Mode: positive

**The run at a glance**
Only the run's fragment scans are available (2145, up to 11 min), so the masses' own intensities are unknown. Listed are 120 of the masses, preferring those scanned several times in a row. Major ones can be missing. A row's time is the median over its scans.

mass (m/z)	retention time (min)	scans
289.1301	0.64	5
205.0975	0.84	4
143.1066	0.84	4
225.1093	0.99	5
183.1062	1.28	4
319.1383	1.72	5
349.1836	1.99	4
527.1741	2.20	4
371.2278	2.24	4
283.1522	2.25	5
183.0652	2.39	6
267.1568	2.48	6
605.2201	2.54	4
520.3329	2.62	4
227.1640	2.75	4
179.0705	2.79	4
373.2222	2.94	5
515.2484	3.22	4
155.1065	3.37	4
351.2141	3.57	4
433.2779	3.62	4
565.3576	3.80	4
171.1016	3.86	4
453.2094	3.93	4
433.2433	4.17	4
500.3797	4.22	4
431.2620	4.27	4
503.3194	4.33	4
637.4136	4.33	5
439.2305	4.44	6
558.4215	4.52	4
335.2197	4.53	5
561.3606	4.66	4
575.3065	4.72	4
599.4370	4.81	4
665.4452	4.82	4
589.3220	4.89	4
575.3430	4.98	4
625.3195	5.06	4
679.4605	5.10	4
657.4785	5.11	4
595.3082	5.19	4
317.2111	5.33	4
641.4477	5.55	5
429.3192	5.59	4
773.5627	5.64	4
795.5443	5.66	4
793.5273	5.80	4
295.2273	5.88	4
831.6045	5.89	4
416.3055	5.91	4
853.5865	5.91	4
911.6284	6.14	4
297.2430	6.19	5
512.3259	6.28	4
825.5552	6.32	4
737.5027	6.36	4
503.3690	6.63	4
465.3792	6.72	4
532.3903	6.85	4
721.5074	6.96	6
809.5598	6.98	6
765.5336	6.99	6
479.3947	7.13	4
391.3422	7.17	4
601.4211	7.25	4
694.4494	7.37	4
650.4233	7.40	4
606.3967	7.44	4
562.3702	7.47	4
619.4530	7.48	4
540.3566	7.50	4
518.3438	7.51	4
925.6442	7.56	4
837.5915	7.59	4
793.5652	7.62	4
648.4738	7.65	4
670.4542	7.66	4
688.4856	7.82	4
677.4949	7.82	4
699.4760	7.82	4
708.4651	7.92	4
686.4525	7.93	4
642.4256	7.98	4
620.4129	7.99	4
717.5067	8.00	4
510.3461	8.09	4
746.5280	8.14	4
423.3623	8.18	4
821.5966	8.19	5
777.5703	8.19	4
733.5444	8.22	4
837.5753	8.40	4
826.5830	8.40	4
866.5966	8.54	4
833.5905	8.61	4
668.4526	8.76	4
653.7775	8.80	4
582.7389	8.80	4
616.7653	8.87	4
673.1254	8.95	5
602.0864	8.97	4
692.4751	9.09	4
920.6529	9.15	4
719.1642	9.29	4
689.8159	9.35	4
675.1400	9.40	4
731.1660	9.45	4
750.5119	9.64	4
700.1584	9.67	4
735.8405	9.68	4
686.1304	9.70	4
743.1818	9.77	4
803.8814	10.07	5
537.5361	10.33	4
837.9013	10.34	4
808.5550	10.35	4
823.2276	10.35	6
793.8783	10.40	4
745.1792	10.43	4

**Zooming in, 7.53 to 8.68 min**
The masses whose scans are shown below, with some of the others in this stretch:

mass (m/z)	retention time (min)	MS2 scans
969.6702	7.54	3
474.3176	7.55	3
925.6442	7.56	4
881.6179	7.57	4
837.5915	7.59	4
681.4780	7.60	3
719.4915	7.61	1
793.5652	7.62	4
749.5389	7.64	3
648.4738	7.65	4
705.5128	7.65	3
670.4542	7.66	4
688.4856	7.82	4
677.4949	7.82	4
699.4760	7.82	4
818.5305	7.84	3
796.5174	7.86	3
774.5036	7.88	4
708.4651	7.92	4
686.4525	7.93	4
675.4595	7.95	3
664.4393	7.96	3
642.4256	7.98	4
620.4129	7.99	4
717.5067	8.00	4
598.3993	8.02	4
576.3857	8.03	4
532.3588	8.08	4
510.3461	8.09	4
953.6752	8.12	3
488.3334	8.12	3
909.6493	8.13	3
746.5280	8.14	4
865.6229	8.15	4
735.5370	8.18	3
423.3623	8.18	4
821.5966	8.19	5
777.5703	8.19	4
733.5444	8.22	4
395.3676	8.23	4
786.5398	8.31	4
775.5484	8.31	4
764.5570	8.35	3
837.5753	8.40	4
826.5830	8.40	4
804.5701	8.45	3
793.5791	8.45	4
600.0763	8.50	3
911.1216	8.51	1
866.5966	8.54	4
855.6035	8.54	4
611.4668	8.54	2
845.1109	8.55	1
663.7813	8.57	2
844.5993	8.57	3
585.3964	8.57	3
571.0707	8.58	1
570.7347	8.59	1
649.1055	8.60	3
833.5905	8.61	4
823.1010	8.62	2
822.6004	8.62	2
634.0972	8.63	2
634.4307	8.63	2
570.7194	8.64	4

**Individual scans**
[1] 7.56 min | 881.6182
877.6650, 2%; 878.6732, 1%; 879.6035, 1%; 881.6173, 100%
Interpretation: Ion formula probably C44H90NaO15+. This ion alone may not settle the call.

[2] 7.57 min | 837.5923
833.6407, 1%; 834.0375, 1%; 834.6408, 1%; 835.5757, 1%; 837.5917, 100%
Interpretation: Ion formula probably C42H86NaO14+. This ion alone may not settle the call.

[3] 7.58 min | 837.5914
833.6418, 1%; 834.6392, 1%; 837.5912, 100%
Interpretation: Ion formula probably C42H86NaO14+. This ion alone may not settle the call.

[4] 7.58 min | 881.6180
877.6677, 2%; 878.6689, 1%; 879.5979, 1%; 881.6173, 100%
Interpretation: Ion formula probably C44H90NaO15+. This ion alone may not settle the call.

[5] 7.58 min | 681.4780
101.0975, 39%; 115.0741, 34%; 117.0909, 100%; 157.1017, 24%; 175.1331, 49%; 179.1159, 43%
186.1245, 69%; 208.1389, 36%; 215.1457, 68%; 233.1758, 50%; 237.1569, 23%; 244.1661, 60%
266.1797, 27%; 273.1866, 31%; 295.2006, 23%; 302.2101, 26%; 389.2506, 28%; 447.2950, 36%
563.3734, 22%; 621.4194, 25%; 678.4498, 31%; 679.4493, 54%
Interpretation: By mass alone: 117.0909 C6H13O2+.

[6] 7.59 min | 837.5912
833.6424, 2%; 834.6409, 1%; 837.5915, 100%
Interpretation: Ion formula probably C42H86NaO14+. This ion alone may not settle the call.

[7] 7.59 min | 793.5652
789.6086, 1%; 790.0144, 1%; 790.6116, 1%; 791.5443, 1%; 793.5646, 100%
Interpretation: Ion formula probably C40H82NaO13+. This ion alone may not settle the call.

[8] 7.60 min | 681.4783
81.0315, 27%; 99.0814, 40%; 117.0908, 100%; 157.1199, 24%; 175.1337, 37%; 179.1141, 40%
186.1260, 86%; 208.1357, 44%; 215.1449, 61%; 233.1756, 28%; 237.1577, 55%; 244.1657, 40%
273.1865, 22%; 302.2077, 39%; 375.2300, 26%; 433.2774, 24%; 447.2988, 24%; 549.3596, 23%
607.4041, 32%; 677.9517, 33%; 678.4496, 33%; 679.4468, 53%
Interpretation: By mass alone: 117.0908 C6H13O2+.

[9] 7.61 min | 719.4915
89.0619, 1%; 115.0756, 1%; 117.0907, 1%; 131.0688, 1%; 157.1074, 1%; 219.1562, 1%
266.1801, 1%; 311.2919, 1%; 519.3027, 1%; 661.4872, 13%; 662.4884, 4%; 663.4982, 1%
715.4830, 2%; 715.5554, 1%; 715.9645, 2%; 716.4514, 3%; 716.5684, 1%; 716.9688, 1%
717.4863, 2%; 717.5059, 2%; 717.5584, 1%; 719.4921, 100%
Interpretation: Ion formula probably C36H72NaO12+. This ion alone may not settle the call.

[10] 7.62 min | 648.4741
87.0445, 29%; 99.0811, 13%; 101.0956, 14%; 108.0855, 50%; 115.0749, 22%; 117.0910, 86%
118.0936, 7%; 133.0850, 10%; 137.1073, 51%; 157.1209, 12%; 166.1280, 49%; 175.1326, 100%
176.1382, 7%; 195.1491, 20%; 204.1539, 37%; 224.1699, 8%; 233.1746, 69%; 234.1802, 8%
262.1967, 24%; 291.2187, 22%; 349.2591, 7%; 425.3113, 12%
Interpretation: By mass alone: 137.1073 C8H13N2+, 117.0910 C6H13O2+, 87.0445 C4H7O2+.

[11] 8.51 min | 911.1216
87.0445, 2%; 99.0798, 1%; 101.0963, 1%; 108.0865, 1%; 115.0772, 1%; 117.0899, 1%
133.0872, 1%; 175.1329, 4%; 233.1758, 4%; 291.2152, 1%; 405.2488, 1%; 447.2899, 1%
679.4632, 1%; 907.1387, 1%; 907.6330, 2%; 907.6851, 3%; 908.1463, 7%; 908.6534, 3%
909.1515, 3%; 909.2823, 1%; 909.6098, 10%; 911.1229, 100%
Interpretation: By mass alone: 101.0963 C6H13O+, 87.0445 C4H7O2+.

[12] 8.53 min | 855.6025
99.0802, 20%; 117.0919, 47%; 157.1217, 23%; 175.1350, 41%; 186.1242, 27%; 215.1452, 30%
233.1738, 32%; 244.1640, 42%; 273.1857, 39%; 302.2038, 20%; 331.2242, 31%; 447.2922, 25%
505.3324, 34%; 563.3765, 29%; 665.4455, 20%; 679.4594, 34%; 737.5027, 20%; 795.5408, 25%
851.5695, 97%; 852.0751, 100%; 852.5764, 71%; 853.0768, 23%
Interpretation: By mass alone: 99.0802 C6H11O+.

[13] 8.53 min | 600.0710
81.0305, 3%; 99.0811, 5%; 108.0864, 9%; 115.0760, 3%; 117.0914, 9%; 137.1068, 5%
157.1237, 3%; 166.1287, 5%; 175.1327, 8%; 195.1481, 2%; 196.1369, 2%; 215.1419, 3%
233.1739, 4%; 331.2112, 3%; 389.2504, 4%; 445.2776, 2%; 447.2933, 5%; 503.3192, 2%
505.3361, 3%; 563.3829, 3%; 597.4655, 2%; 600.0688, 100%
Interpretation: By mass alone: 137.1068 C8H13N2+, 117.0914 C6H13O2+.

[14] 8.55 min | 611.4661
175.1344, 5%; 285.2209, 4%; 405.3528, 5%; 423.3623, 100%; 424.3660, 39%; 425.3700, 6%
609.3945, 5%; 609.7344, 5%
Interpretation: Ion formula probably C39H63O5+. A better scan would help confirm this. Confidence 0.82.

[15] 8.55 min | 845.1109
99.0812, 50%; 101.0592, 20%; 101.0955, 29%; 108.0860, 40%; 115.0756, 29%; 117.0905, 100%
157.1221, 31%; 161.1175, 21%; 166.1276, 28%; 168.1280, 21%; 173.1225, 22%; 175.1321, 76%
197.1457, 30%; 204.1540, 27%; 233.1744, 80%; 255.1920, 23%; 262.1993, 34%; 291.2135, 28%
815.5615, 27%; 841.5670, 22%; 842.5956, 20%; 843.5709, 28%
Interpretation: By mass alone: 161.1175 C8H17O3+, 157.1221 C9H17O2+, 115.0756 C6H11O2+.

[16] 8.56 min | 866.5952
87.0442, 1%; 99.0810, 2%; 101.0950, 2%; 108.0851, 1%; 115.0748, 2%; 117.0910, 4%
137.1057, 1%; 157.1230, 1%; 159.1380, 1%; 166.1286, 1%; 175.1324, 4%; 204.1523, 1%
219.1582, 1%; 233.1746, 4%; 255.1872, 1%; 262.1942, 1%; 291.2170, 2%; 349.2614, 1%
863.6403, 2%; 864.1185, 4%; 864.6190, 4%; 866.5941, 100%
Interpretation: Ion formula probably C48H85NO10P+. A better scan would help confirm this. Confidence 0.65.

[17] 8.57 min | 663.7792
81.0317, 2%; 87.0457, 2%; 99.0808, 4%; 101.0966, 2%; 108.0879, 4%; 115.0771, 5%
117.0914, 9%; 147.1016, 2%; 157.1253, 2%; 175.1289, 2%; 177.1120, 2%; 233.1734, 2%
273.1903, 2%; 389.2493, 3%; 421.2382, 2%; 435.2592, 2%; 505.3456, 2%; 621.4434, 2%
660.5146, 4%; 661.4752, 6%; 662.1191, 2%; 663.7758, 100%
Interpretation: By mass alone: 147.1016 C7H15O3+, 117.0914 C6H13O2+, 101.0966 C6H13O+, 99.0808 C6H11O+.

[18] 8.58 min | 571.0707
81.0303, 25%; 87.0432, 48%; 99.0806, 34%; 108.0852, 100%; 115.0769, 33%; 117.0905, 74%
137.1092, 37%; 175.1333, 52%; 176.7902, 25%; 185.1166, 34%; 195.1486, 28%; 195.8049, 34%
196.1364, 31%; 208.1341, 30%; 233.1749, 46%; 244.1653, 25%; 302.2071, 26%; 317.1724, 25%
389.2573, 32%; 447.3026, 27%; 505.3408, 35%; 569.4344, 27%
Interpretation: By mass alone: 99.0806 C6H11O+, 87.0432 C4H7O2+.

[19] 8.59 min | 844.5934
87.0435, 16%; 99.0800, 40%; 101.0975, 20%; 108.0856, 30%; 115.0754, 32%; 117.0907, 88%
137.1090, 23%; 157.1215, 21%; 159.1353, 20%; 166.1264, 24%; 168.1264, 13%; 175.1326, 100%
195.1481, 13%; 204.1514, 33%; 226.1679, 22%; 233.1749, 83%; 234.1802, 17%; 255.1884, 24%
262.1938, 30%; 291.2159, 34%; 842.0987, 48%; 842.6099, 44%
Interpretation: By mass alone: 117.0907 C6H13O2+, 115.0754 C6H11O2+, 87.0435 C4H7O2+.

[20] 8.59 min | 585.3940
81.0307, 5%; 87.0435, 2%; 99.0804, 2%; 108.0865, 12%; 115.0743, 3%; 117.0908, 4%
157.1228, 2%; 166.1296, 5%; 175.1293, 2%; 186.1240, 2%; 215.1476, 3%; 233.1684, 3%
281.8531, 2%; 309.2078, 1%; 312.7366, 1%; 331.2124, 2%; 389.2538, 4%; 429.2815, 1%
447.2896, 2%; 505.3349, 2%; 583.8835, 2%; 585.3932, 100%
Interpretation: By mass alone: 117.0908 C6H13O2+, 99.0804 C6H11O+, 87.0435 C4H7O2+.

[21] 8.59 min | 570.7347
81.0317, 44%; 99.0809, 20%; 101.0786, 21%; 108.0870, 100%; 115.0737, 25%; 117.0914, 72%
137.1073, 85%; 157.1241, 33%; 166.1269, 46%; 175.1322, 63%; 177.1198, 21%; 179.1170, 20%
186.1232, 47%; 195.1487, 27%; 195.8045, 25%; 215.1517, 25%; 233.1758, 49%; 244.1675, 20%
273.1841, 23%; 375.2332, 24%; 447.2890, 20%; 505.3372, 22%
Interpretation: By mass alone: 137.1073 C8H13N2+, 117.0914 C6H13O2+, 99.0809 C6H11O+.

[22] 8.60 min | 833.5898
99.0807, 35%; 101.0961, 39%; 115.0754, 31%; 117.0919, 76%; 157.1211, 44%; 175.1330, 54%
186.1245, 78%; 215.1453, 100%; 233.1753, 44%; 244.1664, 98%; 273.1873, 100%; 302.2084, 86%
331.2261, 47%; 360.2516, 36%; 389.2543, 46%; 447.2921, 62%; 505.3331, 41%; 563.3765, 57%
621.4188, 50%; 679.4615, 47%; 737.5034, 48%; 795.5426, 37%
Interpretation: By mass alone: 115.0754 C6H11O2+, 101.0961 C6H13O+, 99.0807 C6H11O+.

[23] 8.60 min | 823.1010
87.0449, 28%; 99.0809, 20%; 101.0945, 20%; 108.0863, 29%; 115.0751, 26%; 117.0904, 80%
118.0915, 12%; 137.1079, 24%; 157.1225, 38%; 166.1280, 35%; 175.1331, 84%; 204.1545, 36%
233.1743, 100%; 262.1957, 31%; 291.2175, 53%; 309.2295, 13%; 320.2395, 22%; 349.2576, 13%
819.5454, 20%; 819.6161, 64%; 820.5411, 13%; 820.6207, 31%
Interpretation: By mass alone: 157.1225 C9H17O2+, 115.0751 C6H11O2+, 99.0809 C6H11O+.

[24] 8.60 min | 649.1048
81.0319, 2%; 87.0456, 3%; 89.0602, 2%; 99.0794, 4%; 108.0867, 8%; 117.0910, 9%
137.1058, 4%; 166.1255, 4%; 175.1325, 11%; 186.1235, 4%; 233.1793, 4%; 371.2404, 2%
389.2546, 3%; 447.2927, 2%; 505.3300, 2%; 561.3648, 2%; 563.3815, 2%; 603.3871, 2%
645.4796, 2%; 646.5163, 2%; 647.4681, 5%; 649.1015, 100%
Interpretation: By mass alone: 117.0910 C6H13O2+, 89.0602 C4H9O2+. Often a marker: 89.0602 (polyethylene glycol unit); isomers are possible.

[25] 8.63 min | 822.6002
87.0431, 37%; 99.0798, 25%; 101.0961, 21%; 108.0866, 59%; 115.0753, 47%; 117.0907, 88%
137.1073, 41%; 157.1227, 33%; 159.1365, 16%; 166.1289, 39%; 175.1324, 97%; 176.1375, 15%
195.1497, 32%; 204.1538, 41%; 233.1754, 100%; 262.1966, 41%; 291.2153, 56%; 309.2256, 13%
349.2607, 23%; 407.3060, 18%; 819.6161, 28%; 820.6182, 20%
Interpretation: Ion formula probably C47H85NO8P+.

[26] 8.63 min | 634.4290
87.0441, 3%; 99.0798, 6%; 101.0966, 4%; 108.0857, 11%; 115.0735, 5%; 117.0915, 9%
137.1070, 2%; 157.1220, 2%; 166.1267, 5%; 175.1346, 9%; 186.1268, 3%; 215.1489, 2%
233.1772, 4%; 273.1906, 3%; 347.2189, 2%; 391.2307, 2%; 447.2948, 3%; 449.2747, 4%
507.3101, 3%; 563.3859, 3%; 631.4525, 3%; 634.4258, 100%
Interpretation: By mass alone: 157.1220 C9H17O2+, 137.1070 C8H13N2+, 117.0915 C6H13O2+, 101.0966 C6H13O+, 87.0441 C4H7O2+.

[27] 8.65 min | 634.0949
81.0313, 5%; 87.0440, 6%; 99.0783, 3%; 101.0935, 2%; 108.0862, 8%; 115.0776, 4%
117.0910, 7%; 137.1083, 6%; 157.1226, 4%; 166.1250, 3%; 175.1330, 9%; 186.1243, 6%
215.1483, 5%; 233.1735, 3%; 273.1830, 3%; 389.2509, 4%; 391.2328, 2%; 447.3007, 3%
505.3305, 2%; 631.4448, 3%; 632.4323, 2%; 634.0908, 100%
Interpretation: By mass alone: 157.1226 C9H17O2+, 117.0910 C6H13O2+, 87.0440 C4H7O2+.

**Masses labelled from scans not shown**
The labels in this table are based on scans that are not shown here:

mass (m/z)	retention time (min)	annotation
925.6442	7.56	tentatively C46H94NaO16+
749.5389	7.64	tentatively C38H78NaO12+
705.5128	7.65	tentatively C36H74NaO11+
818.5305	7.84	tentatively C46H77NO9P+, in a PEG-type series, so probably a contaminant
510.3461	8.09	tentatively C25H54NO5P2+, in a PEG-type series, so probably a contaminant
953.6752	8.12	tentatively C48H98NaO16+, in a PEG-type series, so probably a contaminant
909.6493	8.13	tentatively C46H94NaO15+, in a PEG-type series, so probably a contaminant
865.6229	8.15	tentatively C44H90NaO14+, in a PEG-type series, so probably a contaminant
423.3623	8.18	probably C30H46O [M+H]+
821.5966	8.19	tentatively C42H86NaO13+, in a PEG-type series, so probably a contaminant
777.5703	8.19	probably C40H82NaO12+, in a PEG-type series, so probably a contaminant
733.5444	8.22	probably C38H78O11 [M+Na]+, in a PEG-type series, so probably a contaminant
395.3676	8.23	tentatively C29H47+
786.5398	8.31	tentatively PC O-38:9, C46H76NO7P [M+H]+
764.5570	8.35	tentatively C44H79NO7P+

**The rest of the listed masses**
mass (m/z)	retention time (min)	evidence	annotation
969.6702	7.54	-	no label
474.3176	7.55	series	likely a PEG-type polymer or detergent, in a series 44.026 Da apart in neutral mass
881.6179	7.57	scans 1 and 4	tentatively C44H90NaO15+
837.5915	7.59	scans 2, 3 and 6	tentatively C42H86NaO14+
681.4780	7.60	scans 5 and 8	no label
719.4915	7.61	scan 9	tentatively C36H72NaO12+
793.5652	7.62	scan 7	tentatively C40H82NaO13+
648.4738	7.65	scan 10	no label
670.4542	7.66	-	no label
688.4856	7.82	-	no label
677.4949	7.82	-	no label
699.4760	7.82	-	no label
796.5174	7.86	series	likely a PEG-type polymer or detergent, in a series 44.026 Da apart in neutral mass
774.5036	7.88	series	likely a PEG-type polymer or detergent, in a series 44.026 Da apart in neutral mass
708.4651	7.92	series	likely a PEG-type polymer or detergent, in a series 44.026 Da apart in neutral mass
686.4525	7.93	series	likely a PEG-type polymer or detergent, in a series 44.026 Da apart in neutral mass
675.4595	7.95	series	likely a PEG-type polymer or detergent, in a series 44.026 Da apart in neutral mass
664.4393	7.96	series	likely a PEG-type polymer or detergent, in a series 44.026 Da apart in neutral mass
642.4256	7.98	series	likely a PEG-type polymer or detergent, in a series 44.026 Da apart in neutral mass
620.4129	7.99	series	likely a PEG-type polymer or detergent, in a series 44.026 Da apart in neutral mass
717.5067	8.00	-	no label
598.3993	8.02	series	likely a PEG-type polymer or detergent, in a series 44.026 Da apart in neutral mass
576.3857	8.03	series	likely a PEG-type polymer or detergent, in a series 44.026 Da apart in neutral mass
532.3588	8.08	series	likely a PEG-type polymer or detergent, in a series 44.026 Da apart in neutral mass
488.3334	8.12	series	likely a PEG-type polymer or detergent, in a series 44.026 Da apart in neutral mass
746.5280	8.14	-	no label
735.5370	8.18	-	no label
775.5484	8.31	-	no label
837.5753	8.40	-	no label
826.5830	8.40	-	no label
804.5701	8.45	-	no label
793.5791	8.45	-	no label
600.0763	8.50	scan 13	no label
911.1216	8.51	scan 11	no label
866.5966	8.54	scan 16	tentatively C48H85NO10P+
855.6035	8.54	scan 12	no label
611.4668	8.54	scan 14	tentatively C39H63O5+
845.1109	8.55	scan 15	no label
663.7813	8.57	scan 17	no label
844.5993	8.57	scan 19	no label
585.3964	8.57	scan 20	no label
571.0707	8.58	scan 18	no label
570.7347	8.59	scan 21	no label
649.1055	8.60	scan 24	no label
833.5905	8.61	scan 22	no label
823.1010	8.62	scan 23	no label
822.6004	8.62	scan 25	tentatively C47H85NO8P+
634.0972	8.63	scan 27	no label
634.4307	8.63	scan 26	no label
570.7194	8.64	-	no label